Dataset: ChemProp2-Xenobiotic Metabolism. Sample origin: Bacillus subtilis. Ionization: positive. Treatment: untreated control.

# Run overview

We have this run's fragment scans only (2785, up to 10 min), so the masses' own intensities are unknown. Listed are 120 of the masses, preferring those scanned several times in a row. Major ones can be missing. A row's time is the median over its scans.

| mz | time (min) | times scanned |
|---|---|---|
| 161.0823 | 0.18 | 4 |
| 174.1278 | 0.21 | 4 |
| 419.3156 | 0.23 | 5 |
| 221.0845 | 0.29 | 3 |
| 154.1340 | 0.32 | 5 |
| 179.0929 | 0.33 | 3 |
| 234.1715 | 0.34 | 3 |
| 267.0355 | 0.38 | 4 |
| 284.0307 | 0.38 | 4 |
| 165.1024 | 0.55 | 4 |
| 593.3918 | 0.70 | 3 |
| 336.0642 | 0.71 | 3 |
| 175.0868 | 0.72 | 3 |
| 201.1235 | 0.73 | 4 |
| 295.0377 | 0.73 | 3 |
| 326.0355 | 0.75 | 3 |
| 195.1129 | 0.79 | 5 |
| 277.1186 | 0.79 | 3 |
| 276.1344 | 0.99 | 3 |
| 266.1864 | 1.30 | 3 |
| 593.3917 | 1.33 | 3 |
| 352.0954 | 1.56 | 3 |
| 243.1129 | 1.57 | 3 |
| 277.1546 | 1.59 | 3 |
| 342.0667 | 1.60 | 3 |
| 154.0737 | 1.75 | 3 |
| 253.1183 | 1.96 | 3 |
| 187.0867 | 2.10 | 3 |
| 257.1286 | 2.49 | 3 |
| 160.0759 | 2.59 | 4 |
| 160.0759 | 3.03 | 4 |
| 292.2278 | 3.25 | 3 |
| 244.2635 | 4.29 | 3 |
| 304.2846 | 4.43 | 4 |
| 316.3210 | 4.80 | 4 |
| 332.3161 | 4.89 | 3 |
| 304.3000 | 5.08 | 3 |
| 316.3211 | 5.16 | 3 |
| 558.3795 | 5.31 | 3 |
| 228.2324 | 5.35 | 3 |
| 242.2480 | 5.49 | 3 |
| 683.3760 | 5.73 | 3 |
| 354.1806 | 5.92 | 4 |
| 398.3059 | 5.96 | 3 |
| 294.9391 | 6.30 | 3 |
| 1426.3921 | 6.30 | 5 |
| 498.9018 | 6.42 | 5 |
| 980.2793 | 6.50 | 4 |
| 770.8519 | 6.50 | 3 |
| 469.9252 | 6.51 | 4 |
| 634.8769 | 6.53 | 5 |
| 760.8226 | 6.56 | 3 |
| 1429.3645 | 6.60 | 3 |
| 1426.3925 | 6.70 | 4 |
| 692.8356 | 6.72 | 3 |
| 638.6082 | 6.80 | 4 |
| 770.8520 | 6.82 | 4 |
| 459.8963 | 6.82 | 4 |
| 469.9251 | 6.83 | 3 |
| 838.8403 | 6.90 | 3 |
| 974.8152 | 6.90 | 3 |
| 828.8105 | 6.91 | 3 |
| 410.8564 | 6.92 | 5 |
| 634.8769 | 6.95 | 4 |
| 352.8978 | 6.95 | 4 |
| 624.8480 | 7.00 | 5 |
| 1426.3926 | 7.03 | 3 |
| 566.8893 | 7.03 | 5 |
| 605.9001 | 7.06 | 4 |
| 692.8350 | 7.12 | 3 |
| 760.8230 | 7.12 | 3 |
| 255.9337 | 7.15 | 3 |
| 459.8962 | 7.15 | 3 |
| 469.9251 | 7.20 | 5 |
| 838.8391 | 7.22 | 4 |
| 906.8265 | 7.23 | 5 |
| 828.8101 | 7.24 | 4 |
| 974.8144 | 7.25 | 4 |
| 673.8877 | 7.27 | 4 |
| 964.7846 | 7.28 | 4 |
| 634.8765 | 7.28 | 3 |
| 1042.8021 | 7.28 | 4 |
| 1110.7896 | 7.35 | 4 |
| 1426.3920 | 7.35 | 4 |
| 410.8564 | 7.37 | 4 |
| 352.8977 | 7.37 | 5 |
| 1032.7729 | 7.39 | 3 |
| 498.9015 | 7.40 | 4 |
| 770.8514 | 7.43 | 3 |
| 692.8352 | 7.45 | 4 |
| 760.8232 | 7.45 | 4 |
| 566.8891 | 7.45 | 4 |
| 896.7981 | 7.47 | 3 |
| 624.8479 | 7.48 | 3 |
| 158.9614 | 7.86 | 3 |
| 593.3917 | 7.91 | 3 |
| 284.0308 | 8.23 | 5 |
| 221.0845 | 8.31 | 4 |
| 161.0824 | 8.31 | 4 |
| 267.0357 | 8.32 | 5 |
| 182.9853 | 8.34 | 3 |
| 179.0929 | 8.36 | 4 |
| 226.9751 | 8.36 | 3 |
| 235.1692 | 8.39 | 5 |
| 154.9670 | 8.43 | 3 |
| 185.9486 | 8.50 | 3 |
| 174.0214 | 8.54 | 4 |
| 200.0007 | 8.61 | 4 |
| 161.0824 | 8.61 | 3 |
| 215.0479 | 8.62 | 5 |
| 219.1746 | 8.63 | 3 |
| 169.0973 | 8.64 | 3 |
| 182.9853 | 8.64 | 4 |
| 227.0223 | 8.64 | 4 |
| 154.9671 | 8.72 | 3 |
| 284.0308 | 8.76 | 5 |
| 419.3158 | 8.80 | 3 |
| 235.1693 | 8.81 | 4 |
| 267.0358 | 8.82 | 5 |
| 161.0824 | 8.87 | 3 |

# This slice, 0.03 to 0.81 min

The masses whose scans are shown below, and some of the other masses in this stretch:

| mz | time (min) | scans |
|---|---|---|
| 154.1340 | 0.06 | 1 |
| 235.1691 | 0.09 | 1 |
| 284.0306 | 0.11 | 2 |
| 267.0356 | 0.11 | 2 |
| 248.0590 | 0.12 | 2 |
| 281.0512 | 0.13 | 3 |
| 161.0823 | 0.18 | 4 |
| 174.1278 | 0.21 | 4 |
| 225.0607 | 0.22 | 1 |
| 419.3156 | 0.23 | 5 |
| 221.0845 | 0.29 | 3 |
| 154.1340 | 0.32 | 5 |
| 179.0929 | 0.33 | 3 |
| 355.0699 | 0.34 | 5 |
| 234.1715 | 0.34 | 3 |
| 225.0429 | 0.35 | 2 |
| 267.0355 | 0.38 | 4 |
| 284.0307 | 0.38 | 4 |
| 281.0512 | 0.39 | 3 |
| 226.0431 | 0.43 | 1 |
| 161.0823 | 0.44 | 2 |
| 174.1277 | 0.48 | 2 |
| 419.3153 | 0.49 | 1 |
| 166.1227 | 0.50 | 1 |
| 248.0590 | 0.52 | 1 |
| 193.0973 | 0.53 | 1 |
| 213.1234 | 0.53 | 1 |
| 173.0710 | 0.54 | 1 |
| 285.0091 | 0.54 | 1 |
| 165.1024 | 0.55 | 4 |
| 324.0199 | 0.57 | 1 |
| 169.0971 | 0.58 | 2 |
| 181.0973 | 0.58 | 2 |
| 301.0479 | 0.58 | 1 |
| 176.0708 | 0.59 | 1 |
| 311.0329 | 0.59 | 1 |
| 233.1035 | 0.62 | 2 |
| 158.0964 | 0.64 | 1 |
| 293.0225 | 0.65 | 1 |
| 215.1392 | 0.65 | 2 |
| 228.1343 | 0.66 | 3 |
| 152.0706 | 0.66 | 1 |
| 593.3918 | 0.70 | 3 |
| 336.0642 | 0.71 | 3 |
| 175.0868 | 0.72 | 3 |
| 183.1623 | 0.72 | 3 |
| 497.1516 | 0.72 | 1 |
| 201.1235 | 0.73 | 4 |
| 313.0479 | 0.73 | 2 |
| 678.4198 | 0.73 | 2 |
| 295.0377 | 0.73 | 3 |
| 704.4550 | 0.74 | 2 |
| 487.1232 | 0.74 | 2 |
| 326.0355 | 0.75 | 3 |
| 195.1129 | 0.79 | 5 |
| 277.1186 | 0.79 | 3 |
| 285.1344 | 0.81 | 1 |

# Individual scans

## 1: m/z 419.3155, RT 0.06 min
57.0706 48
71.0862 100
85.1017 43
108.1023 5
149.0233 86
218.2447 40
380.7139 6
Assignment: C26H43O4+; most likely C26H42O4 as [M+H]+. No structure assigned. (p = 0.96). Class: Benzene and substituted derivatives.
Peak assignments:
- 149.0233 = C8H5O3+
- 85.1017 = C6H13+
- 71.0862 = C5H11+
- 57.0706 = C4H9+

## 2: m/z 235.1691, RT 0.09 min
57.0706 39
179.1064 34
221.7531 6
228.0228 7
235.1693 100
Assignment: C15H23O2+; most likely C15H22O2 as [M+H]+. No structure assigned. (p = 0.89).
Ranked candidates for C15H22O2 [M+H]+:
- 3,5-Ditert-butyl-4-hydroxybenzaldehyde, CC(C)(C)c1cc(C=O)cc(C(C)(C)C)c1O, p=0.38
- 3,5-Di-tert-butylsalicylaldehyde, CC(C)(C)c1cc(C=O)c(O)c(C(C)(C)C)c1, p=0.04
- not listed, p=0.58
Peak assignments:
- 235.1693 = C15H23O2+ precursor
- 179.1064 = C11H15O2+ (C4H8 lost)
- 57.0706 = C4H9+

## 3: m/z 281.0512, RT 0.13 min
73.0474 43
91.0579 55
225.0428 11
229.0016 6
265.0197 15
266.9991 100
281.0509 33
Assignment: Likely siloxane background ion. (p = 0.95)

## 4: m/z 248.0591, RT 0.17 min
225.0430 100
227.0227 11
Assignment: Likely siloxane background ion. (p = 0.95)

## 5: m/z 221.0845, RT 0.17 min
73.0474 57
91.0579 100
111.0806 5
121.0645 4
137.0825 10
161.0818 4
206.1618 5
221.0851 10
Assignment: Likely metal adduct ion. (p = 0.97)

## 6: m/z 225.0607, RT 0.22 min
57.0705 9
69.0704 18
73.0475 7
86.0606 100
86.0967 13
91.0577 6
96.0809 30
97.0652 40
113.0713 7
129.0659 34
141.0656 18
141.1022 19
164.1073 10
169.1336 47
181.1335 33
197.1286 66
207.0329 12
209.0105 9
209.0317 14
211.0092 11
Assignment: Low-mass fragments fit 129.0659 C5H9N2O2+, 86.0606 C4H8NO+.

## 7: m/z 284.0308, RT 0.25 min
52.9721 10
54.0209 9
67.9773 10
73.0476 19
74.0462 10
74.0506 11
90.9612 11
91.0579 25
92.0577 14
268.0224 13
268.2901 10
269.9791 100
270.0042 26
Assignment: Likely inorganic or metal-containing ion. This scan alone may not settle the call. (p = 0.77)

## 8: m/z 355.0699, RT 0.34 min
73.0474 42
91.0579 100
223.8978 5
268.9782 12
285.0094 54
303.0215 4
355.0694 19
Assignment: Likely siloxane background ion. (p = 0.95)

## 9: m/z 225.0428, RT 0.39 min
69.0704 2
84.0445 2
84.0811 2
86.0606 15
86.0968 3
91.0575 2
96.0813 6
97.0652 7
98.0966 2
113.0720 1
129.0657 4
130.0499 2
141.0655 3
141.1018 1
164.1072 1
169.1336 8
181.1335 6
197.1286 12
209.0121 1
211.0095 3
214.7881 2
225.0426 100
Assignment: Low-mass fragments fit 97.0652 C6H9O+, 86.0606 C4H8NO+, 84.0445 C4H6NO+, 69.0704 C5H9+.

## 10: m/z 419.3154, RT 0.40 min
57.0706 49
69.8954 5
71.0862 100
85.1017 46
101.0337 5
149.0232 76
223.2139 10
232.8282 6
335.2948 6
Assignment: C26H43O4+; most likely C26H42O4 as [M+H]+. No structure assigned. (p = 0.97). Class: Benzene and substituted derivatives.
Peak assignments:
- 335.2948 = C22H39O2+ (C4H4O2 lost)
- 149.0232 = C8H5O3+
- 85.1017 = C6H13+
- 71.0862 = C5H11+
- 57.0706 = C4H9+

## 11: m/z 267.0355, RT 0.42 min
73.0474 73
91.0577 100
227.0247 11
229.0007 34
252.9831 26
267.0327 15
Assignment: Reads as iron adduct ion (FeC8H19O4S+). This scan alone may not settle the call. (p = 0.79)

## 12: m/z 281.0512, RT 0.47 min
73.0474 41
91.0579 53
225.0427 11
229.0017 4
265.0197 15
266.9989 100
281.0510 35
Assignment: Likely siloxane background ion. (p = 0.95)

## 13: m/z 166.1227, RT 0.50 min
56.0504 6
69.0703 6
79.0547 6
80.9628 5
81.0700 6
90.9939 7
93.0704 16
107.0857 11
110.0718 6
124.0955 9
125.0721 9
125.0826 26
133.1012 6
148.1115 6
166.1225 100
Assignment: Ion formula C10H16NO+; adduct and structure open.

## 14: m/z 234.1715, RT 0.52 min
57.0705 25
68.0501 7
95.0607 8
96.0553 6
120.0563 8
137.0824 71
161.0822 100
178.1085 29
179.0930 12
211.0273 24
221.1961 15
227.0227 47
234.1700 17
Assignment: C12H20N5+; most likely C12H19N5 as [M+H]+. No structure assigned. (p = 0.75).
Peak assignments:
- 234.1700 = C12H20N5+ precursor
- 178.1085 = C8H12N5+ (C4H8 lost)
- 161.0822 = C8H9N4+ (C4H11N lost)
- 137.0824 = C6H9N4+ (C6H11N lost)
- 120.0563 = C6H6N3+
- 96.0553 = C4H6N3+
- 95.0607 = C5H7N2+
- 68.0501 = C4H6N+
- 57.0705 = C4H9+

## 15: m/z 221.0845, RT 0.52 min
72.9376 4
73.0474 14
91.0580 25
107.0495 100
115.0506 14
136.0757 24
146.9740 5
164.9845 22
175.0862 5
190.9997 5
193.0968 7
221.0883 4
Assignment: Likely metal adduct ion. This scan alone may not settle the call. (p = 0.95)

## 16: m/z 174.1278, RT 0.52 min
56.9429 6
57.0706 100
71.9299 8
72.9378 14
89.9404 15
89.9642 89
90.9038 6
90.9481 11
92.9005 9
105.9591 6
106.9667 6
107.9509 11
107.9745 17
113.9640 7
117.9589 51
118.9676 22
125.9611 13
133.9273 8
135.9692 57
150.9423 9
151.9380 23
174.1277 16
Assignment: Tentative composition C12H16N+. Much of the strong signal is not assigned to this ion.

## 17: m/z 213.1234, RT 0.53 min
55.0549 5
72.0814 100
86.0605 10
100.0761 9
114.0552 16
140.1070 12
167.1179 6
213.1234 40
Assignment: C10H17N2O3+; most likely C10H16N2O3 as [M+H]+. No structure assigned. (p = 0.76).
Ranked candidates for C10H16N2O3 [M+H]+:
- CC(C)C1NC(=O)C2C(O)CCN2C1=O, p=0.18
- staphyloamide B, CC(C)C1NC(=O)C2(O)CCCN2C1=O, p=0.11
- CC(C)C1NC(=O)C2CC(O)CN2C1=O, p=0.10
- not listed, p=0.61
Peak assignments:
- 213.1234 = C10H17N2O3+ precursor
- 167.1179 = C9H15N2O+ (CH2O2 lost)
- 140.1070 = C8H14NO+ (C2H3NO2 lost)
- 114.0552 = C5H8NO2+ (C5H9NO lost)
- 100.0761 = C5H10NO+
- 86.0605 = C4H8NO+
- 72.0814 = C4H10N+
- 55.0549 = C4H7+

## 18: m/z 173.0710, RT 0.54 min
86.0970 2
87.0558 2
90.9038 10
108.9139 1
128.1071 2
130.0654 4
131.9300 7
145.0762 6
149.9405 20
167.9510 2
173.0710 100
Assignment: Losses from the precursor: CO to 145.0762, HNCO to 130.0654. Low-mass fragments fit 145.0762 C9H9N2+, 130.0654 C9H8N+.

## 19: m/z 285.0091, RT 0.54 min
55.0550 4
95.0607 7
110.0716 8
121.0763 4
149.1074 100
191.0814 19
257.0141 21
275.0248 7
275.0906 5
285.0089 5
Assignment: Likely inorganic or metal-containing ion. This scan alone may not settle the call. (p = 0.52)

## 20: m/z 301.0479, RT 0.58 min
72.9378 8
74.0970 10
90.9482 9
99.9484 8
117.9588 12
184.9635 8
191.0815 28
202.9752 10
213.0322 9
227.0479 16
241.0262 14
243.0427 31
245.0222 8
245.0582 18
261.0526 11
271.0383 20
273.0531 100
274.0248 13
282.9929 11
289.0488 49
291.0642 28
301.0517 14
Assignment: Reads as iron adduct ion (FeC10H17N2O5+). (p = 0.87)

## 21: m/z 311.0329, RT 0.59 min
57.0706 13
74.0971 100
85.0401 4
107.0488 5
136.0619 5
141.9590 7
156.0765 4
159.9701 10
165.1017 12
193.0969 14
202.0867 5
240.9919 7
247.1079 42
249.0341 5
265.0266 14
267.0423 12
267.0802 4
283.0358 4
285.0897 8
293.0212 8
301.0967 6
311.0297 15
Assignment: Losses from the precursor: CO2 to 267.0423, CH2O2 to 265.0266.

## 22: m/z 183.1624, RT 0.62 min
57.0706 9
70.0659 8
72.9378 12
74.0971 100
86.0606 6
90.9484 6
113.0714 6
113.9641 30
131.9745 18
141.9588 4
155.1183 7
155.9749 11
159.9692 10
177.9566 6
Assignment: Not annotated.

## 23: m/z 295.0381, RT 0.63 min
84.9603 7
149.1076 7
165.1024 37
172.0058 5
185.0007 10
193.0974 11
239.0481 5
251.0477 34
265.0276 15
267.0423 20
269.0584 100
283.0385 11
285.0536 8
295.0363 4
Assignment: Reads as iron adduct ion (FeC11H15N2O4+). This scan alone may not settle the call. (p = 0.76)

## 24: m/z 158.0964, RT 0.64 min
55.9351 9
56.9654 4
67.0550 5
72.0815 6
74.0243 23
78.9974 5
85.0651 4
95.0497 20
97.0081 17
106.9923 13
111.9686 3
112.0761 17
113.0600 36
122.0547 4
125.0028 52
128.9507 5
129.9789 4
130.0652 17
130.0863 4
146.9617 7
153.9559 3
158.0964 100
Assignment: Losses from the precursor: C2H4 to 130.0652. Low-mass fragments fit 130.0652 C9H8N+.

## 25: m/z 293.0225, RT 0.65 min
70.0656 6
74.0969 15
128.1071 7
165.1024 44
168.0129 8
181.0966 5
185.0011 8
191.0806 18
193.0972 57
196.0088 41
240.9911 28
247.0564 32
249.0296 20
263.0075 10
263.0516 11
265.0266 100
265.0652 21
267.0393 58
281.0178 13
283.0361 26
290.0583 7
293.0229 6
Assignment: Reads as calcium adduct ion (CaC8H14N2O5Cl+). (p = 0.57)

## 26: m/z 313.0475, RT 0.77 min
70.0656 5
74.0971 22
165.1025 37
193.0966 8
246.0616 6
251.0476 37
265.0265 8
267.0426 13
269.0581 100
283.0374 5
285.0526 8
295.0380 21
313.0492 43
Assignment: Losses from the precursor: H2O to 295.0380, CO2 to 269.0581, CH2O2 to 267.0426.

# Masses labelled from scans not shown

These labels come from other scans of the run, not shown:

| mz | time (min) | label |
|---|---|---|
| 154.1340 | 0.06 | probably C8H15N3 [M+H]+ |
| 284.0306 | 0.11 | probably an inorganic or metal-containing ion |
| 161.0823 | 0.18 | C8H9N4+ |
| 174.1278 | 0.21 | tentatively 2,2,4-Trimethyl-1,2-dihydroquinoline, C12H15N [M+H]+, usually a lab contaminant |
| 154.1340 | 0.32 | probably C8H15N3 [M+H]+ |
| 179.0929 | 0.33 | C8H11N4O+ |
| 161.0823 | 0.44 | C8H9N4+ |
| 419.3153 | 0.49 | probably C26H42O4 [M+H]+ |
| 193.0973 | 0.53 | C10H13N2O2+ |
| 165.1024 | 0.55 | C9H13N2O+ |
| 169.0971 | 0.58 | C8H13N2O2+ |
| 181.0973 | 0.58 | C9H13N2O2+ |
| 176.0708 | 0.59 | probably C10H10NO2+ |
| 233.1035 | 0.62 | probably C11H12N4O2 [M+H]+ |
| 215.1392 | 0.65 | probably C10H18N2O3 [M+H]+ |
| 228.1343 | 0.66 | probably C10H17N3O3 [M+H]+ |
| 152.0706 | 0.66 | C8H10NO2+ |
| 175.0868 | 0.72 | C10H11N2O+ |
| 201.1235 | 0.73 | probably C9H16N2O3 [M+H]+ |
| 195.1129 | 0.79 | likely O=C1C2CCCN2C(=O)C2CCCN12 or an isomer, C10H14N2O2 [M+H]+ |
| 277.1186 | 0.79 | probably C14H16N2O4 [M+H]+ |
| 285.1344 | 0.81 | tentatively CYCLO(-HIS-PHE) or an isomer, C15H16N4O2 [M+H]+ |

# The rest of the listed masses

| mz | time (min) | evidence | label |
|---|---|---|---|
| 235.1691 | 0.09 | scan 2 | probably C15H22O2 [M+H]+ |
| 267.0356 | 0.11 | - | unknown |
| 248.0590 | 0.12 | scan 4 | probably a siloxane background ion |
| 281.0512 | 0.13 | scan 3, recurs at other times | probably a siloxane background ion (perhaps background, or a peak's tail) |
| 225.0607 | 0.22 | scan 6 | unknown |
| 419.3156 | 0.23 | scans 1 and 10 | probably C26H42O4 [M+H]+ |
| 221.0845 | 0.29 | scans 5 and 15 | probably a metal adduct ion |
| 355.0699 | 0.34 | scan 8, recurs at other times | probably a siloxane background ion (perhaps background, or a peak's tail) |
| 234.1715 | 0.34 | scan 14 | probably C12H19N5 [M+H]+ |
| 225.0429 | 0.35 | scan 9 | unknown |
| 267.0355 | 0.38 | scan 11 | probably an iron adduct ion |
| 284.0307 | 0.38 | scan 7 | probably an inorganic or metal-containing ion |
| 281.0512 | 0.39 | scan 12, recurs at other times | probably a siloxane background ion (perhaps background, or a peak's tail) |
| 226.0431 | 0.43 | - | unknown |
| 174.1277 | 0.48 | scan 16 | tentatively C12H16N+ (the spectrum may be mixed) |
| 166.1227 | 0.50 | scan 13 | probably C10H16NO+ |
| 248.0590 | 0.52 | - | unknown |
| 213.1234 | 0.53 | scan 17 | probably C10H16N2O3 [M+H]+ |
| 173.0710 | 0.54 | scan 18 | unknown |
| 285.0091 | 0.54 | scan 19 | probably an inorganic or metal-containing ion |
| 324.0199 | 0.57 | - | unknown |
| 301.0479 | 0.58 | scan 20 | probably an iron adduct ion |
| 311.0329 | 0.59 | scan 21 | unknown |
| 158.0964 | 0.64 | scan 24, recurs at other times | unknown (perhaps background, or a peak's tail) |
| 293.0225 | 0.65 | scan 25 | probably a calcium adduct ion |
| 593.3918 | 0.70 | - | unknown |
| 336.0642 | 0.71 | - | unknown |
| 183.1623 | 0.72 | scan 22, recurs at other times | unknown (perhaps background, or a peak's tail) |
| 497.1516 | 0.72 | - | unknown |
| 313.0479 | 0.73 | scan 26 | unknown |
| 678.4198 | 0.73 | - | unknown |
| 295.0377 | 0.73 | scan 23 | probably an iron adduct ion |
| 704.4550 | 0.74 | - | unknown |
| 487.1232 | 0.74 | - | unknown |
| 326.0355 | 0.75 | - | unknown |